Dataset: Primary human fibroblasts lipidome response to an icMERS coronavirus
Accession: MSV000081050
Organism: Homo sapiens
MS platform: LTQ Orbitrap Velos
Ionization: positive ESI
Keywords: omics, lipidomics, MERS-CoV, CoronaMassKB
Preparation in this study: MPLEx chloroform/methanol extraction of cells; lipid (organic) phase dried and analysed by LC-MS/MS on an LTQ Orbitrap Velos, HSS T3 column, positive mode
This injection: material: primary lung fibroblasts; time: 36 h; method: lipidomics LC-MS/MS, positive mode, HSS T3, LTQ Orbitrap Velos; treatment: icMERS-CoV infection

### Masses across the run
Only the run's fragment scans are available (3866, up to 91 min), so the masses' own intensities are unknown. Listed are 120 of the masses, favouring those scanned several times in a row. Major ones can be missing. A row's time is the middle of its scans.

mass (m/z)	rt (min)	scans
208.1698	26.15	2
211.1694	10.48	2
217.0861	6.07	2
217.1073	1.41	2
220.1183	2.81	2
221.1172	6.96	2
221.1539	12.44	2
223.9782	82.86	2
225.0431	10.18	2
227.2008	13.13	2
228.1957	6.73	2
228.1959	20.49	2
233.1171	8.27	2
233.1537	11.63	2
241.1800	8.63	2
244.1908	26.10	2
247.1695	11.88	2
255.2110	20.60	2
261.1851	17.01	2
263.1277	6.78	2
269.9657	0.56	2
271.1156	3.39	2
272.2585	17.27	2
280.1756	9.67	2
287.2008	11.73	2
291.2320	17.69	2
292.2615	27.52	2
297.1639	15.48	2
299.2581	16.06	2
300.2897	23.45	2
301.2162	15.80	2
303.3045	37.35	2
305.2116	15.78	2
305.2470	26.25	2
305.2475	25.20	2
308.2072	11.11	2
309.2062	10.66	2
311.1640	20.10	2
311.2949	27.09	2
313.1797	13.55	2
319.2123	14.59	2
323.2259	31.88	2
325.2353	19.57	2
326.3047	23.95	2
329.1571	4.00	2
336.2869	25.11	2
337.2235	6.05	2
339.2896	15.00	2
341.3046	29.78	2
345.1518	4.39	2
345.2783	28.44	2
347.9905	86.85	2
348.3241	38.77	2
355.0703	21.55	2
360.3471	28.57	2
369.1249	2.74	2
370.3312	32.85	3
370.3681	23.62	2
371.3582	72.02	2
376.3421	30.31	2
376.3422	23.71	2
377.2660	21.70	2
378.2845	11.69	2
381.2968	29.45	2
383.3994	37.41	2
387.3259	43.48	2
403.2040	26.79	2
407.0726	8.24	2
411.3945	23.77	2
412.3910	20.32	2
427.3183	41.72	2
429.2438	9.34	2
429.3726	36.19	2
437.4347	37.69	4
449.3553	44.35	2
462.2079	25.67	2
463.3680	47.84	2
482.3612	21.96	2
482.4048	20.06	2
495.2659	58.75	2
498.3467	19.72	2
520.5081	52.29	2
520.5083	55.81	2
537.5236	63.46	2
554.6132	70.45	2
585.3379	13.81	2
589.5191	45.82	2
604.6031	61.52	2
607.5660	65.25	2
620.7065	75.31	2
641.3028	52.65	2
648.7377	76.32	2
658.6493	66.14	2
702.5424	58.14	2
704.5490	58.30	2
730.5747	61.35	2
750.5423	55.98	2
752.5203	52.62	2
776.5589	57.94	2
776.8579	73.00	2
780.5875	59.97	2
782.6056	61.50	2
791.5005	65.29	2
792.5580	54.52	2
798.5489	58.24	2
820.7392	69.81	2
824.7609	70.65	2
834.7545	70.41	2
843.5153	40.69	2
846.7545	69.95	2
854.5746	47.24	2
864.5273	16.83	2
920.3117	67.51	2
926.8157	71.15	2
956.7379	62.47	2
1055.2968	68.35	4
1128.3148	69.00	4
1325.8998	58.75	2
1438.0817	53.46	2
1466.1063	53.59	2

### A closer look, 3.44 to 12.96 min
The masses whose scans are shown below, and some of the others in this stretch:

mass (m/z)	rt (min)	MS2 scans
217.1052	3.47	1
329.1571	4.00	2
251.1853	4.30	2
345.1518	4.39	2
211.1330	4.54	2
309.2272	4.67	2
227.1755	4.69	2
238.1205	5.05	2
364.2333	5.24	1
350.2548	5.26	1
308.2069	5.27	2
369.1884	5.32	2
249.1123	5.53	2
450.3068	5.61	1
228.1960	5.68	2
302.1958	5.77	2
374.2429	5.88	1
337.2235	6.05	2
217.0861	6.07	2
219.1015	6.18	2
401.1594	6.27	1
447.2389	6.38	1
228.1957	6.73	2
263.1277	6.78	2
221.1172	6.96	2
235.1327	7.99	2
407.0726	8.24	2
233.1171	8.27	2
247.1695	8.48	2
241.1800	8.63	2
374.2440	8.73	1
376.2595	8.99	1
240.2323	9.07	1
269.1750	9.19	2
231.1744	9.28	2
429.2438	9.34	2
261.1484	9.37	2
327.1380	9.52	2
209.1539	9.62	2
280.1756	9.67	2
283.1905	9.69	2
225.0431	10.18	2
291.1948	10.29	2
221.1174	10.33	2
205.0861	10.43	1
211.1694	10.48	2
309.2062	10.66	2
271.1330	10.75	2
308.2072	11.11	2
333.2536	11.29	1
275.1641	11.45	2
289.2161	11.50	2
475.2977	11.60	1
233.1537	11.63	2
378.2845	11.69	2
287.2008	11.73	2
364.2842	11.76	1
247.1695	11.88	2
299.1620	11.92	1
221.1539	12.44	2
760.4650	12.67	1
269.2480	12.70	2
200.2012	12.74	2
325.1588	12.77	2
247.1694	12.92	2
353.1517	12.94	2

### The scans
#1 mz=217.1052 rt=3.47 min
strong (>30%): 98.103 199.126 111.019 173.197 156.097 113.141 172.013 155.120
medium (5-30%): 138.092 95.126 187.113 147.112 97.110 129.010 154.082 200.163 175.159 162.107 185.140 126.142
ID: Small ions: 147.112 C6H15N2O2+. Formula: undetermined. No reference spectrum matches.

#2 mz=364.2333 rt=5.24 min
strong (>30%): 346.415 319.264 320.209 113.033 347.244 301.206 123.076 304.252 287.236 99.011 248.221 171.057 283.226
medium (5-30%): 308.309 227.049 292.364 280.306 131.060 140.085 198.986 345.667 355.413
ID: Tentative composition C17H34NO7+. This ion alone may not settle the call. Much of the strong signal is not assigned to this ion.

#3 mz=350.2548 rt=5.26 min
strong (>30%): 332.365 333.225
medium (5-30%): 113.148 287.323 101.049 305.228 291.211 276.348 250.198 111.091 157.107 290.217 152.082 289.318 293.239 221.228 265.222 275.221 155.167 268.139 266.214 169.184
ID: Small ions: 152.082 C7H10N3O+, 111.091 C6H11N2+. Formula: undetermined. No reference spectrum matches.

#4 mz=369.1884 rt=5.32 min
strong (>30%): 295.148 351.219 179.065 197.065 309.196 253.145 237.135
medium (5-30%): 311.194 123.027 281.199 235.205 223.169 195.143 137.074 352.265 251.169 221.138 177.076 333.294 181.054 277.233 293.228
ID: Tentative composition C17H30NaO7+. A better scan would help confirm this. Much of the strong signal is not assigned to this ion.

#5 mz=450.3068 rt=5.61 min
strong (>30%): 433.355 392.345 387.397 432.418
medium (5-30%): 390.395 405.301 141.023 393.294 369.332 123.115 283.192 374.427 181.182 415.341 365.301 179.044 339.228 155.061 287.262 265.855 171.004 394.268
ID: Small ions: 155.061 C10H7N2+. Formula: undetermined. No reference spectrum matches.

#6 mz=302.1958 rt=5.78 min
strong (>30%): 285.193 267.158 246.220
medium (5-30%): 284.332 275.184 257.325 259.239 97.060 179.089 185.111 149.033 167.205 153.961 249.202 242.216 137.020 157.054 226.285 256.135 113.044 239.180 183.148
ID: Tentative composition C15H28NO5+.

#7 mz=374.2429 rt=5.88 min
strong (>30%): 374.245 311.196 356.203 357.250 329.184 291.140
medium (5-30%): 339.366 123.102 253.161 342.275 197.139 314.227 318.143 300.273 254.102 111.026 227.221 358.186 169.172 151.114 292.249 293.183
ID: Mass differences fit C2H7N to 329.184. Formula: undetermined. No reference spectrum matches.

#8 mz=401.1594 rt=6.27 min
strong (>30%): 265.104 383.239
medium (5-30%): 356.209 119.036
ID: Tentative composition C22H25O7+. A better scan would help confirm this. Much of the strong signal is not assigned to this ion.

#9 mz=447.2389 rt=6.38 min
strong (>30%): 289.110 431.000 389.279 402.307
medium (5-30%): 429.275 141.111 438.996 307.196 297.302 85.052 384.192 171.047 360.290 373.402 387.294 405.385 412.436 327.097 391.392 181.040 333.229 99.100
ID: Tentative composition C26H31N4O3+. Much of the strong signal is not assigned to this ion.

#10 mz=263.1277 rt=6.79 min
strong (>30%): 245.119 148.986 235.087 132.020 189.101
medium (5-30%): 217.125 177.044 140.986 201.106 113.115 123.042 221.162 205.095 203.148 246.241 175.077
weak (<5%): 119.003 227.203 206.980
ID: Tentative composition C15H19O4+.

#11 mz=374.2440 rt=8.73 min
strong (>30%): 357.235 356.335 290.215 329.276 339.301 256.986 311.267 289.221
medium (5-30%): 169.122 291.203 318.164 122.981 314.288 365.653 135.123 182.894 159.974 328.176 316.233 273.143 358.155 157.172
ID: Small ions: 169.122 C10H17O2+. Formula: undetermined. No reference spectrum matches.

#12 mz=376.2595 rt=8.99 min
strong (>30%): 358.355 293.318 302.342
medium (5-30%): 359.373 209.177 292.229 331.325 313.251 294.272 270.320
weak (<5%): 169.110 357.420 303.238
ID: Tentative composition C21H34N3O3+. This ion alone may not settle the call.

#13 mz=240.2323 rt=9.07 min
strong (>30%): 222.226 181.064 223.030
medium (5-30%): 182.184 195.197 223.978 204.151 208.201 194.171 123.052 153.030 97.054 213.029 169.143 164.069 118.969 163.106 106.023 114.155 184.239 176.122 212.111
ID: Tentative composition C15H30NO+. Much of the strong signal is not assigned to this ion.

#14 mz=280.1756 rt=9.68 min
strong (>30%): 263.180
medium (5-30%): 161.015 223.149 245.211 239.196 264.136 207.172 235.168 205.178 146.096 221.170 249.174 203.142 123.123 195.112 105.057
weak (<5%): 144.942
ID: Tentative composition C12H26NO6+. This ion alone may not settle the call. Much of the strong signal is not assigned to this ion.

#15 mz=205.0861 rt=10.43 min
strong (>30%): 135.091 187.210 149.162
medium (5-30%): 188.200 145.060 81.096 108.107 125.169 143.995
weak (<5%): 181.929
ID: Tentative composition C12H13O3+. A better scan would help confirm this. Much of the strong signal is not assigned to this ion.

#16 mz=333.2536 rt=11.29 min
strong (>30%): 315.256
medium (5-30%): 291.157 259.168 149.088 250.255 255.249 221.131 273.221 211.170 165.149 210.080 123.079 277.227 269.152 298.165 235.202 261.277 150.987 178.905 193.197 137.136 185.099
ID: Tentative composition C20H33N2O2+. Much of the strong signal is not assigned to this ion.

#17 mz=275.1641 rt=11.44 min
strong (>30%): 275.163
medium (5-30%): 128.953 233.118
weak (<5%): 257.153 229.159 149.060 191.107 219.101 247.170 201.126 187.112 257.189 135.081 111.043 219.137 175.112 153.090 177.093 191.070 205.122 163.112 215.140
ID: Ion C17H23O3+, likely [M+H]+ of C17H22O3; structure open.
Fragment ions: 111.043 C6H7O2+; 149.060 C9H9O2+; 153.090 C9H13O2+; 163.112 C11H15O+; 175.112 C12H15O+; 187.112 C13H15O+; 191.070 C11H11O3+; 191.107 C12H15O2+; 205.122 C13H17O2+; 219.101 C13H15O3+; 219.137 C14H19O2+; 229.159 C16H21O+; 233.118 C14H17O3+; 247.170 C16H23O2+; 257.153 C17H21O2+; 275.163 C17H23O3+ precursor

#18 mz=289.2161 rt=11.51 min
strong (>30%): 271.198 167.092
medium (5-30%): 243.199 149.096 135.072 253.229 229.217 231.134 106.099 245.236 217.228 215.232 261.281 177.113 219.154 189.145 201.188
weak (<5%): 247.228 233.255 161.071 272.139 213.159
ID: Composition C19H29O2+; not identified further. A better scan would help confirm this. Much of the strong signal is not assigned to this ion.

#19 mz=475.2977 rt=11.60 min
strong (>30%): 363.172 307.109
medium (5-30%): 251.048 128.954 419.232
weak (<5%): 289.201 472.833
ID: Tentative composition C28H44O4P+. This spectrum alone may not be enough to confirm it.
Possible structures for C28H43O4P [M+H]+ (probability): bis(2,4-ditert-butylphenyl) hydrogen phosphate, CC(C)(C)c1ccc(OP(=O)(O)Oc2ccc(C(C)(C)C)cc2C(C)(C)C)c(C(C)(C)C)c1: 22%; bis(3,5-ditert-butyl-4-hydroxyphenyl)phosphinic acid, CC(C)(C)c1cc(P(=O)(O)c2cc(C(C)(C)C)c(O)c(C(C)(C)C)c2)cc(C(C)(C)C)c1O: 4%; CC(C)(C)c1cc(-c2cc(C(C)(C)C)cc(C(C)(C)C)c2OP(O)O)c(O)c(C(C)(C)C)c1: 3%; bis(3,5-ditert-butylphenyl) hydrogen phosphate, CC(C)(C)c1cc(OP(=O)(O)Oc2cc(C(C)(C)C)cc(C(C)(C)C)c2)cc(C(C)(C)C)c1: 3%; not listed: 68%
Fragment ions: 251.048 C12H12O4P+; 307.109 C16H20O4P+; 363.172 C20H28O4P+

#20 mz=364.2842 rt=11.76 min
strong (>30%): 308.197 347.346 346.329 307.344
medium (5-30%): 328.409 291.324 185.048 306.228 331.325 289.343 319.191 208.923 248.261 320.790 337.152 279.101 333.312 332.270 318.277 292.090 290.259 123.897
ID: Tentative composition C22H38NO3+. Much of the strong signal is not assigned to this ion.

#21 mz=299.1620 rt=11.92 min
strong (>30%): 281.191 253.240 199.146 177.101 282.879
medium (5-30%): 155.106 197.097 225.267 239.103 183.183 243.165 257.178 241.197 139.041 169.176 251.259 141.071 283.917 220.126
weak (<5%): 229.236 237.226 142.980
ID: Tentative composition C17H24NaO3+. This ion alone may not settle the call. Much of the strong signal is not assigned to this ion.

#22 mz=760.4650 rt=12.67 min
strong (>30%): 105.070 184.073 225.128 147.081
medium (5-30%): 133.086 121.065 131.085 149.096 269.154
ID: Small ions: 149.096 C10H13O+, 133.086 C6H13O3+, 131.085 C10H11+, 121.065 C8H9O+, 105.070 C8H9+. Formula: undetermined. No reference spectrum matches.

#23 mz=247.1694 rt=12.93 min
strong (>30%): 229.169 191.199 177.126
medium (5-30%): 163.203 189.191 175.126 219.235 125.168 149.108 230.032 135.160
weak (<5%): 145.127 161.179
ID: Composition C16H23O2+; not identified further. A better scan would help confirm this. Much of the strong signal is not assigned to this ion.

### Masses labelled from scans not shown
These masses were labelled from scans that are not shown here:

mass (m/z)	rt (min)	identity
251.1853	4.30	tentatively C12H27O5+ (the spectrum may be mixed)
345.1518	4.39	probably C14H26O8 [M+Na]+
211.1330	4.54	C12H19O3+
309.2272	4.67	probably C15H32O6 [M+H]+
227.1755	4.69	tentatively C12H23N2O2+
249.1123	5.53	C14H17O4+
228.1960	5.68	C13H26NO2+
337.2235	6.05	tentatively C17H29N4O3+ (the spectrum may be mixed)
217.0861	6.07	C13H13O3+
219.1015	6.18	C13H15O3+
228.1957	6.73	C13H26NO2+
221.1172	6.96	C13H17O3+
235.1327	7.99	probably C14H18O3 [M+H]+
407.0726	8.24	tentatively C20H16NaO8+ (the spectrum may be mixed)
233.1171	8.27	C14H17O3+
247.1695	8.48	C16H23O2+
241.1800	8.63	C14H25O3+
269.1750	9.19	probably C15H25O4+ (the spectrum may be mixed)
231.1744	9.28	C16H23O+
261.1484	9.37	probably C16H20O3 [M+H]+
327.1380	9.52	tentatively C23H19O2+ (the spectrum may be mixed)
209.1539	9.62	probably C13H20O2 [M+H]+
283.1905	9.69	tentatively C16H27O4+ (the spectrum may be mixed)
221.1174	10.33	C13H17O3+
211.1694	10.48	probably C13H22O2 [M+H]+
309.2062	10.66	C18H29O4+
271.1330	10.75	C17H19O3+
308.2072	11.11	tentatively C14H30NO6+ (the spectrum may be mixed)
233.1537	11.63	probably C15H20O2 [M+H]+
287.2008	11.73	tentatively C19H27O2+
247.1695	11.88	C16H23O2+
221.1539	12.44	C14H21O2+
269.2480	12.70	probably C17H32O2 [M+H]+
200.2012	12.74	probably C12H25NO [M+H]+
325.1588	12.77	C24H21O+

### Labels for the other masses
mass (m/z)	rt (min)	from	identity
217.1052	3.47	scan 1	unassigned
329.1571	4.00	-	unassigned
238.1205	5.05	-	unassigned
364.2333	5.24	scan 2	tentatively C17H34NO7+ (the spectrum may be mixed)
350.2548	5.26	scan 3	unassigned
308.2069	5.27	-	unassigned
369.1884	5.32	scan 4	tentatively C17H30NaO7+ (the spectrum may be mixed)
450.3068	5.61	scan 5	unassigned
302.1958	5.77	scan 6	tentatively C15H28NO5+
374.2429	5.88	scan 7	unassigned
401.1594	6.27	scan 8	tentatively C22H25O7+ (the spectrum may be mixed)
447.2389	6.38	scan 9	tentatively C26H31N4O3+ (the spectrum may be mixed)
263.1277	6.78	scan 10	tentatively C15H19O4+
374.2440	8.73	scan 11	unassigned
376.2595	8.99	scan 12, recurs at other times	tentatively C21H34N3O3+ (perhaps background, or a peak's tail)
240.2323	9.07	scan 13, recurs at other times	tentatively C15H30NO+ (the spectrum may be mixed) (perhaps background, or a peak's tail)
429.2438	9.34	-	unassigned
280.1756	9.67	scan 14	tentatively C12H26NO6+ (the spectrum may be mixed)
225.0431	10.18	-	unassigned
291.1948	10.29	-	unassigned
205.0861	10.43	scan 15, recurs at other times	tentatively C12H13O3+ (the spectrum may be mixed) (perhaps background, or a peak's tail)
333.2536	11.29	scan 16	tentatively C20H33N2O2+ (the spectrum may be mixed)
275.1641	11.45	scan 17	probably C17H22O3 [M+H]+
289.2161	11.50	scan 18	probably C19H29O2+ (the spectrum may be mixed)
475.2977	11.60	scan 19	tentatively C28H44O4P+
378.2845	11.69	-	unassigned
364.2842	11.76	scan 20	tentatively C22H38NO3+ (the spectrum may be mixed)
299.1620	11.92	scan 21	tentatively C17H24NaO3+ (the spectrum may be mixed)
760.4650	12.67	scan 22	unassigned
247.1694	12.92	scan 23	probably C16H23O2+ (the spectrum may be mixed)
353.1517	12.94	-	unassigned